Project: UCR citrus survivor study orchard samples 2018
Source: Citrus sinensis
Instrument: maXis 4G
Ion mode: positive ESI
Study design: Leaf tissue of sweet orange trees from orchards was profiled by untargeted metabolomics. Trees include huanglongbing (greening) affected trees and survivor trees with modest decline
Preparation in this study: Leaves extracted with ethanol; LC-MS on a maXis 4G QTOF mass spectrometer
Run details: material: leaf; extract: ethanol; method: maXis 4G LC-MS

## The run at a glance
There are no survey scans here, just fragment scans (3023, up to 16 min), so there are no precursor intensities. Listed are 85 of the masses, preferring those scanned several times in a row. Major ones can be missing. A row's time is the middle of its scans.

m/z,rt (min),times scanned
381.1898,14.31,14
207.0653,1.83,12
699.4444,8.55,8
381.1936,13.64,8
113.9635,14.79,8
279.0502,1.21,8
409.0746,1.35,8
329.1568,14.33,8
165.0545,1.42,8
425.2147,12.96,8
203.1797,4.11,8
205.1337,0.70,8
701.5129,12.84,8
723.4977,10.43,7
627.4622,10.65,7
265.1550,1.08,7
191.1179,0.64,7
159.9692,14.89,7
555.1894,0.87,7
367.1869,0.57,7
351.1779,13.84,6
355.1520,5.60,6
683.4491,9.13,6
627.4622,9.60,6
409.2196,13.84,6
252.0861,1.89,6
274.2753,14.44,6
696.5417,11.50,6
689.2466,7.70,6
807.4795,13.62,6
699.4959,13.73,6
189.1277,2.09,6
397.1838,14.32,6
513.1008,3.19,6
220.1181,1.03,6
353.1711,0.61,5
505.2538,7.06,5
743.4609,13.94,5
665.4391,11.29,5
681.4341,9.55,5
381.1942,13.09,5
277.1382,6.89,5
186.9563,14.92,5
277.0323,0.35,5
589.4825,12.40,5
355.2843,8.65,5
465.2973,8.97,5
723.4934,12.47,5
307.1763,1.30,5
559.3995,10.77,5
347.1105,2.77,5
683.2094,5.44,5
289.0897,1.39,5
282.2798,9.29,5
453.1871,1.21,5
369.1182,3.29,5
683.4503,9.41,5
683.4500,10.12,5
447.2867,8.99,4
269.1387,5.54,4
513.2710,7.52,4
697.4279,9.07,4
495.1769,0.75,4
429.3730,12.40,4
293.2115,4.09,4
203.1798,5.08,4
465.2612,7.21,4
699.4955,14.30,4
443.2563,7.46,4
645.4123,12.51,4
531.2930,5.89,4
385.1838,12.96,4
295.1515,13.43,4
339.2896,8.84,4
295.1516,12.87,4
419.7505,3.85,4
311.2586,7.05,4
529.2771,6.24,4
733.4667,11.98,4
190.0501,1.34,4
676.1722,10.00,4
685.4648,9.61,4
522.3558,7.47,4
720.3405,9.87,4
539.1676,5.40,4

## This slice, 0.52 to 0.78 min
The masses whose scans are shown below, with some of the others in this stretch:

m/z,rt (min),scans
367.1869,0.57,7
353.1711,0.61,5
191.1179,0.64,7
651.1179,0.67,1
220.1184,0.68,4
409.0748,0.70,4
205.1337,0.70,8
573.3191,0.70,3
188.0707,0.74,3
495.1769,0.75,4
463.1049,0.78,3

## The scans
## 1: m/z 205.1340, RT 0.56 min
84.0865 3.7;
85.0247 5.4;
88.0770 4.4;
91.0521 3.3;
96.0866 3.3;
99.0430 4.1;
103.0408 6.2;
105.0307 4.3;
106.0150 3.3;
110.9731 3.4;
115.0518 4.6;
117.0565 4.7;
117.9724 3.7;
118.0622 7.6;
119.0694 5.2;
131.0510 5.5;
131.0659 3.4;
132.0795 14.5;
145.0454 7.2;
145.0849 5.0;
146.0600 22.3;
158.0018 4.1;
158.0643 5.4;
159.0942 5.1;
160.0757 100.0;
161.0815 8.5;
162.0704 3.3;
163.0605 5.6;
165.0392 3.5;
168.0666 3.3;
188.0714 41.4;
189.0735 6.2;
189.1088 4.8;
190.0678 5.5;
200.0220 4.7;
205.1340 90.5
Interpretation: C12H17N2O+; most likely C12H16N2O as [M+H]+. No structure assigned. Confidence 0.80. Likely class: Indoles and derivatives. This scan alone may not settle the call.
Assigned peaks: m/z 146.0600 C9H8NO+ (C3H9N lost); m/z 160.0757 C10H10NO+ (C2H7N lost); m/z 205.1340 C12H17N2O+ (precursor)

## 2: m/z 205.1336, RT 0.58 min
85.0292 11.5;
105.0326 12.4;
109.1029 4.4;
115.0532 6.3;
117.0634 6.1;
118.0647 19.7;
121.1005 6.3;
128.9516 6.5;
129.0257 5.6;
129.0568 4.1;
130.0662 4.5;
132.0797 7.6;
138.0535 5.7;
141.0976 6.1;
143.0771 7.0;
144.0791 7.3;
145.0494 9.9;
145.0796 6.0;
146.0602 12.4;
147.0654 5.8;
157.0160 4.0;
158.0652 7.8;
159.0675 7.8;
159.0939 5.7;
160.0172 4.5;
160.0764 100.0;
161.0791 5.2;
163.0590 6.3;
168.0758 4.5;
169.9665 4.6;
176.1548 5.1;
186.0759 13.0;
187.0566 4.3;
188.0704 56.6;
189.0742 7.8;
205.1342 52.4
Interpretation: C12H17N2O+; most likely C12H16N2O as [M+H]+. No structure assigned. Confidence 0.90. Likely class: Indoles and derivatives.
Assigned peaks: m/z 105.0326 C7H5O+; m/z 115.0532 C9H7+ (C3H10N2O lost); m/z 118.0647 C8H8N+ (C4H9NO lost); m/z 121.1005 C9H13+ (C3H4N2O lost); m/z 146.0602 C9H8NO+ (C3H9N lost); m/z 160.0764 C10H10NO+ (C2H7N lost); m/z 205.1342 C12H17N2O+ (precursor)
Possible structures for C12H16N2O [M+H]+ (probability): Psilocin, CN(C)CCc1c[nH]c2cccc(O)c12 0.29; Bufotenine, CN(C)CCc1c[nH]c2ccc(O)cc12 0.03; none of these 0.68

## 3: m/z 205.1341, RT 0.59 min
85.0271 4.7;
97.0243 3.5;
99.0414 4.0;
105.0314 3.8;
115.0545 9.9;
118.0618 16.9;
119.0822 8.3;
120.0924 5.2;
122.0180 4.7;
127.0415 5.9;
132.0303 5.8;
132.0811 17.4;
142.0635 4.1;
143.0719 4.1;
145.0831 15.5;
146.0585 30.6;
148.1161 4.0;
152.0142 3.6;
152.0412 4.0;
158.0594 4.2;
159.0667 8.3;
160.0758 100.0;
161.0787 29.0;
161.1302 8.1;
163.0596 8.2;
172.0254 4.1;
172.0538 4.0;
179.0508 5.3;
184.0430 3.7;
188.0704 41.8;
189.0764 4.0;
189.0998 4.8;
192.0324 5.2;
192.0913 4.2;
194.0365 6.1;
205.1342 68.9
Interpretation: The ion is C12H17N2O+. This scan alone may not settle the call.

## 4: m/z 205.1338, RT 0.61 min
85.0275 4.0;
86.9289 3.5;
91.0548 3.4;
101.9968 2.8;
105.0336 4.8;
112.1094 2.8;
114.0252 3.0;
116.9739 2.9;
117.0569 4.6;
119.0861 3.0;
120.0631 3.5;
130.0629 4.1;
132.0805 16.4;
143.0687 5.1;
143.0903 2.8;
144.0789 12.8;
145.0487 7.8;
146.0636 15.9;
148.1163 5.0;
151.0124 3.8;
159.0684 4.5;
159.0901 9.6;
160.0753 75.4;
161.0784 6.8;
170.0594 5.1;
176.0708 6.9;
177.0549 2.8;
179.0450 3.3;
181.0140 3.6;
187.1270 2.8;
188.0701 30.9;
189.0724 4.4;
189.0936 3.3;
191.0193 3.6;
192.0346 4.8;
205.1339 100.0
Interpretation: C12H17N2O+; most likely C12H16N2O as [M+H]+. No structure assigned. Confidence 0.80. Likely class: Indoles and derivatives. This scan alone may not settle the call.
Assigned peaks: m/z 91.0548 C7H7+; m/z 105.0336 C7H5O+; m/z 132.0805 C9H10N+ (C3H7NO lost); m/z 160.0753 C10H10NO+ (C2H7N lost); m/z 205.1339 C12H17N2O+ (precursor)

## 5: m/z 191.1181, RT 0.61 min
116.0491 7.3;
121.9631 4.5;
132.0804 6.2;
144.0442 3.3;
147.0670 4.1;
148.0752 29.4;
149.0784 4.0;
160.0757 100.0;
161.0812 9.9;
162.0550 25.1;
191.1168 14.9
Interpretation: C11H15N2O+; most likely C11H14N2O as [M+H]+. No structure assigned. Confidence 0.83. Likely class: Indoles and derivatives. This scan alone may not settle the call.
Assigned peaks: m/z 116.0491 C8H6N+ (C3H9NO lost); m/z 132.0804 C9H10N+ (C2H5NO lost); m/z 148.0752 C9H10NO+ (C2H5N lost); m/z 160.0757 C10H10NO+ (CH5N lost); m/z 191.1168 C11H15N2O+ (precursor)
Possible structures for C11H14N2O [M+H]+ (probability): N-Methylserotonin, CNCCc1c[nH]c2ccc(O)cc12 0.22; Norpsilocin, CNCCc1c[nH]c2cccc(O)c12 0.18; alline, CN1CCC2(O)c3ccccc3NC12 0.08; none of these 0.52

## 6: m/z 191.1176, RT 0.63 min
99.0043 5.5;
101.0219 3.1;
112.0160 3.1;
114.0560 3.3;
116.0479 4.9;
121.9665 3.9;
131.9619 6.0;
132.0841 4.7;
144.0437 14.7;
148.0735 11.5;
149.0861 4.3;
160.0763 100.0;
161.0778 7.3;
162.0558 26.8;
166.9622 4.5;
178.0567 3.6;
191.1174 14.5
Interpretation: C11H15N2O+; most likely C11H14N2O as [M+H]+. No structure assigned. Confidence 0.90. Likely class: Indoles and derivatives.
Assigned peaks: m/z 160.0763 C10H10NO+ (CH5N lost); m/z 191.1174 C11H15N2O+ (precursor)
Possible structures for C11H14N2O [M+H]+ (probability): N-Methylserotonin, CNCCc1c[nH]c2ccc(O)cc12 0.25; Norpsilocin, CNCCc1c[nH]c2cccc(O)c12 0.20; alline, CN1CCC2(O)c3ccccc3NC12 0.09; none of these 0.46

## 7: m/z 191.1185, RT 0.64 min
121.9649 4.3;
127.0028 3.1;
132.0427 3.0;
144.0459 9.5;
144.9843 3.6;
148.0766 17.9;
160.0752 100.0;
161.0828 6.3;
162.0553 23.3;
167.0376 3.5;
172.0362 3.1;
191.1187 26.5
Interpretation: C11H15N2O+; most likely C11H14N2O as [M+H]+. No structure assigned. Confidence 0.83. Likely class: Indoles and derivatives. This scan alone may not settle the call.
Assigned peaks: m/z 148.0766 C9H10NO+ (C2H5N lost); m/z 160.0752 C10H10NO+ (CH5N lost); m/z 191.1187 C11H15N2O+ (precursor)
Possible structures for C11H14N2O [M+H]+ (probability): N-Methylserotonin, CNCCc1c[nH]c2ccc(O)cc12 0.22; Norpsilocin, CNCCc1c[nH]c2cccc(O)c12 0.18; alline, CN1CCC2(O)c3ccccc3NC12 0.08; none of these 0.52

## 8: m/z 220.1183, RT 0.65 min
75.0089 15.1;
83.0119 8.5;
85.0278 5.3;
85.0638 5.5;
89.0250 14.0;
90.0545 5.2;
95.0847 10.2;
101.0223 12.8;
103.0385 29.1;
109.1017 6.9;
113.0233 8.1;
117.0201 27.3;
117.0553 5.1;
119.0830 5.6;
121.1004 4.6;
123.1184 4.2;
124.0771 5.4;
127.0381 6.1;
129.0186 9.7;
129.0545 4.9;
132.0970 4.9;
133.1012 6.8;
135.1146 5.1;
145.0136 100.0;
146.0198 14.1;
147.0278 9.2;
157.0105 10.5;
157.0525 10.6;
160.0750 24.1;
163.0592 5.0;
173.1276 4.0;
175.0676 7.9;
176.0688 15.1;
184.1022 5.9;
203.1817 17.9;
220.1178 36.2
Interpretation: Best ion formula, uncertain: C9H18NO5+. This scan alone may not settle the call.

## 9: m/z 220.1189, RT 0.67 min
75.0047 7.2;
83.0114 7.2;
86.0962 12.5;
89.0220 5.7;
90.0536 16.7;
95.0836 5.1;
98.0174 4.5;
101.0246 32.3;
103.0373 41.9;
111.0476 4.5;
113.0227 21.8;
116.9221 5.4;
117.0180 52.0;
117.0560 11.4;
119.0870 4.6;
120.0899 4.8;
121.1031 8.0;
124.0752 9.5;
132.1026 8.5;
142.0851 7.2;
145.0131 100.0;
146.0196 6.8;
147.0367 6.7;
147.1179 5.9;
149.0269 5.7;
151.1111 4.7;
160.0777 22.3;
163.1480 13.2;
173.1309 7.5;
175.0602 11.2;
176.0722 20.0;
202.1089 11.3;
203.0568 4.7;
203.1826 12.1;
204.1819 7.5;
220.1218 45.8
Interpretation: C9H18NO5+; most likely C9H17NO5 as [M+H]+. No structure assigned.

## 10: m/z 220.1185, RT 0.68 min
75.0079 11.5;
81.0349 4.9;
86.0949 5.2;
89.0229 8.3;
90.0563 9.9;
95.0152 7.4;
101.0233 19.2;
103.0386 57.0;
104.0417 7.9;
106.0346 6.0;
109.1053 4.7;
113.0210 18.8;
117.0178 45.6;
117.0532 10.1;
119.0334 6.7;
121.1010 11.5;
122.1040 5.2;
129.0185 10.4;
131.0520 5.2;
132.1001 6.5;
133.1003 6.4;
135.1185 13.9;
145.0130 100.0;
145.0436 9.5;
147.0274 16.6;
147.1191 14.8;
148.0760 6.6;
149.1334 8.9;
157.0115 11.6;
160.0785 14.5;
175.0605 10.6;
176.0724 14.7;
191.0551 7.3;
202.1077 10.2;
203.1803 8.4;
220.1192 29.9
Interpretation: C9H18NO5+; most likely C9H17NO5 as [M+H]+. No structure assigned.

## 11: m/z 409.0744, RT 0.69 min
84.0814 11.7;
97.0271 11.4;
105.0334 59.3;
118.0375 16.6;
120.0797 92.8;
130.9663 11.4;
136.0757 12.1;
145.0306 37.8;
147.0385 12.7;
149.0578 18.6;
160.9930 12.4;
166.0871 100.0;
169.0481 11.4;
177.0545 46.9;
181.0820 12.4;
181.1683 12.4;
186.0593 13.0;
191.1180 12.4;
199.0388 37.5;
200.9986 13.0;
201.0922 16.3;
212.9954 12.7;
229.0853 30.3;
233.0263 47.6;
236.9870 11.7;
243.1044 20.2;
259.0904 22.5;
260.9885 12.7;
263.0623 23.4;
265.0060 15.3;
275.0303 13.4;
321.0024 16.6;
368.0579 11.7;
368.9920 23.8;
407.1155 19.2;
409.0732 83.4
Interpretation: Small ions: 136.0757 C8H10NO+, 84.0814 C5H10N+. Formula: undetermined. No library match.

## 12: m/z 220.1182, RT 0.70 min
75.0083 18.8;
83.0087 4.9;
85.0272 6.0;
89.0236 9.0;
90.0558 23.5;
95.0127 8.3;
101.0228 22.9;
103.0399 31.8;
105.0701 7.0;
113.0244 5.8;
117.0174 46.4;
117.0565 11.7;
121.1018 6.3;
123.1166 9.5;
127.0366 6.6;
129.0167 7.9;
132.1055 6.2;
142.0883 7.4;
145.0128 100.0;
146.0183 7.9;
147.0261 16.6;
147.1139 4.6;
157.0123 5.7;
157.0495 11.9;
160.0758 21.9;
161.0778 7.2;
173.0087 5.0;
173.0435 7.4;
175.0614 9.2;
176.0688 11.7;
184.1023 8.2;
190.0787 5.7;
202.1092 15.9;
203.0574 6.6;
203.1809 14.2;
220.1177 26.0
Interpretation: C9H18NO5+; most likely C9H17NO5 as [M+H]+. No structure assigned. Confidence 0.72.
Assigned peaks: m/z 75.0083 C2H3O3+; m/z 89.0236 C3H5O3+; m/z 90.0558 C3H8NO2+; m/z 95.0127 C5H3O2+; m/z 101.0228 C4H5O3+; m/z 103.0399 C4H7O3+; m/z 105.0701 C8H9+; m/z 117.0174 C4H5O4+; m/z 117.0565 C8H7N+•; m/z 157.0495 C7H9O4+; m/z 220.1177 C9H18NO5+ (precursor)
Possible structures (probability): pantothenic acid, CC(C)(CO)C(O)C(=O)NCCC(=O)O as [M+H]+ 0.08; 2-(3-carboxy-3-hydroxypropanoyl)oxyethyl-trimethylazanium, C[N+](C)(C)CCOC(=O)CC(O)C(=O)O as [M]+ 0.06; none of these 0.86

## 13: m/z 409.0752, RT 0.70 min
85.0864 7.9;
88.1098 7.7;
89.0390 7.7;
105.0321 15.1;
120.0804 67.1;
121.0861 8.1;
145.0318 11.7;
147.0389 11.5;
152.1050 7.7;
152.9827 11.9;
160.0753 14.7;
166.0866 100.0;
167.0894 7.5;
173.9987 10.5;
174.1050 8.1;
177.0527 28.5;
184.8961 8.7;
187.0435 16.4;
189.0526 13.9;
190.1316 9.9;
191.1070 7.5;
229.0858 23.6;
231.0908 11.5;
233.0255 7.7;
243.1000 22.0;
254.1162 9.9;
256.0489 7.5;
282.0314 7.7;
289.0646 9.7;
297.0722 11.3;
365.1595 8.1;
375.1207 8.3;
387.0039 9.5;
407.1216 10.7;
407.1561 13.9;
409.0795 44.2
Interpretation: Small ions: 166.0866 C9H12NO2+, 120.0804 C8H10N+, 89.0390 C7H5+. Often a marker: 120.0804 (phenylalanine immonium); isomers are possible. Formula: undetermined. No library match.

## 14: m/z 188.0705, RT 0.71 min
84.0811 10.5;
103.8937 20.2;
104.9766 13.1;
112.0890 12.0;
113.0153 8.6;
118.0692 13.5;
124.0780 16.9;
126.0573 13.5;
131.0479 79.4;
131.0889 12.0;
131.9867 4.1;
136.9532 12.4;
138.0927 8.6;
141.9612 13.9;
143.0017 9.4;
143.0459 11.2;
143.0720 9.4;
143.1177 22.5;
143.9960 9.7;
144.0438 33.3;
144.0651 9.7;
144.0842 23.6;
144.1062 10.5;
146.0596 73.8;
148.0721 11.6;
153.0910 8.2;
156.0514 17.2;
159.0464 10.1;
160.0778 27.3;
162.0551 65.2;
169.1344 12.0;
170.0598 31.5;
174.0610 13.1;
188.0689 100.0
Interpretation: Losses from the precursor: H2O to 170.0598, C2H2O to 146.0596. Small ions: 84.0811 C5H10N+. Formula: undetermined. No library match.

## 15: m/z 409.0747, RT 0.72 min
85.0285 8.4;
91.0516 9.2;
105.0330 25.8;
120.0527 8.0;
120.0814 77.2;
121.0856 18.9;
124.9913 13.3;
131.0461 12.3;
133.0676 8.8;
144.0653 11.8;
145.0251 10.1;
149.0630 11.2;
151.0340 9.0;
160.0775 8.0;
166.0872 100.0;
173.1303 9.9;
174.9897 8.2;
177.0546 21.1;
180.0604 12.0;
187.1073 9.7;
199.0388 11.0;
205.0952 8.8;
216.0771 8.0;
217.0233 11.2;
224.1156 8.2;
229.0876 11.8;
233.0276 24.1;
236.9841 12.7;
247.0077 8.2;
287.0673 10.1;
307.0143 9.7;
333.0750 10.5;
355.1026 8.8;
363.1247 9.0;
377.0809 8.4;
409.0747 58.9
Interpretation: Small ions: 144.0653 C6H10NO3+, 85.0285 C4H5O2+. Formula: undetermined. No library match.

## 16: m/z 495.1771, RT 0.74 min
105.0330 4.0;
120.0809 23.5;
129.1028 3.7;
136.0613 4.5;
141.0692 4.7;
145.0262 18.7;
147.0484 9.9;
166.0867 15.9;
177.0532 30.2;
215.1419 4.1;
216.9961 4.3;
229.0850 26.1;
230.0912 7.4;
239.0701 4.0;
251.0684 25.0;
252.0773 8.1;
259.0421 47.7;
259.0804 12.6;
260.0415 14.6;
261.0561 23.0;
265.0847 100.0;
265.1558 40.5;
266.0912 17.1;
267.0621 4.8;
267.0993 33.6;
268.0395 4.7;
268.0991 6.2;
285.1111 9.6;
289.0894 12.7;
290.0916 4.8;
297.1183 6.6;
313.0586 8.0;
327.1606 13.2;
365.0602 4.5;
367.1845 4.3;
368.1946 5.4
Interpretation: Small ions: 166.0867 C9H12NO2+, 120.0809 C8H10N+. Often a marker: 120.0809 (phenylalanine immonium); isomers are possible. Formula: undetermined. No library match.

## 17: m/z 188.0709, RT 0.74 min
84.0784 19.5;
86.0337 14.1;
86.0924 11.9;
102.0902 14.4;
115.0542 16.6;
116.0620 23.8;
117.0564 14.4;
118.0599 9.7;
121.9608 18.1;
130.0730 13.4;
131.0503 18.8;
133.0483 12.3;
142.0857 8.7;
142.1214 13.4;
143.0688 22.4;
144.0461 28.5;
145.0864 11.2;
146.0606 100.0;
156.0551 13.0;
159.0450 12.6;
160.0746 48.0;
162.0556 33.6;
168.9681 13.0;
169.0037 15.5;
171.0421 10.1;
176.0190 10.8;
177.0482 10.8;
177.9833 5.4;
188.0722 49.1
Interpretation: The ion is C11H10NO2+.

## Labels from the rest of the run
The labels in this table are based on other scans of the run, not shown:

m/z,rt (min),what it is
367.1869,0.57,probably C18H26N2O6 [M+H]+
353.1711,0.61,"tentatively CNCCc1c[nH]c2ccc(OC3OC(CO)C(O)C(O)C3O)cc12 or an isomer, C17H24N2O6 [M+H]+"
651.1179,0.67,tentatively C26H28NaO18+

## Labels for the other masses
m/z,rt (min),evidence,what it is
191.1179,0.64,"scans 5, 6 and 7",probably C11H14N2O [M+H]+
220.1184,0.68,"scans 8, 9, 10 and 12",probably C9H17NO5 [M+H]+
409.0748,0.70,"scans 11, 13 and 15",no label
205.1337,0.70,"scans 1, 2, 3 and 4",probably C12H16N2O [M+H]+
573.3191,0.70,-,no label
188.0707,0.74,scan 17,probably C11H10NO2+
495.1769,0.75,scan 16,no label
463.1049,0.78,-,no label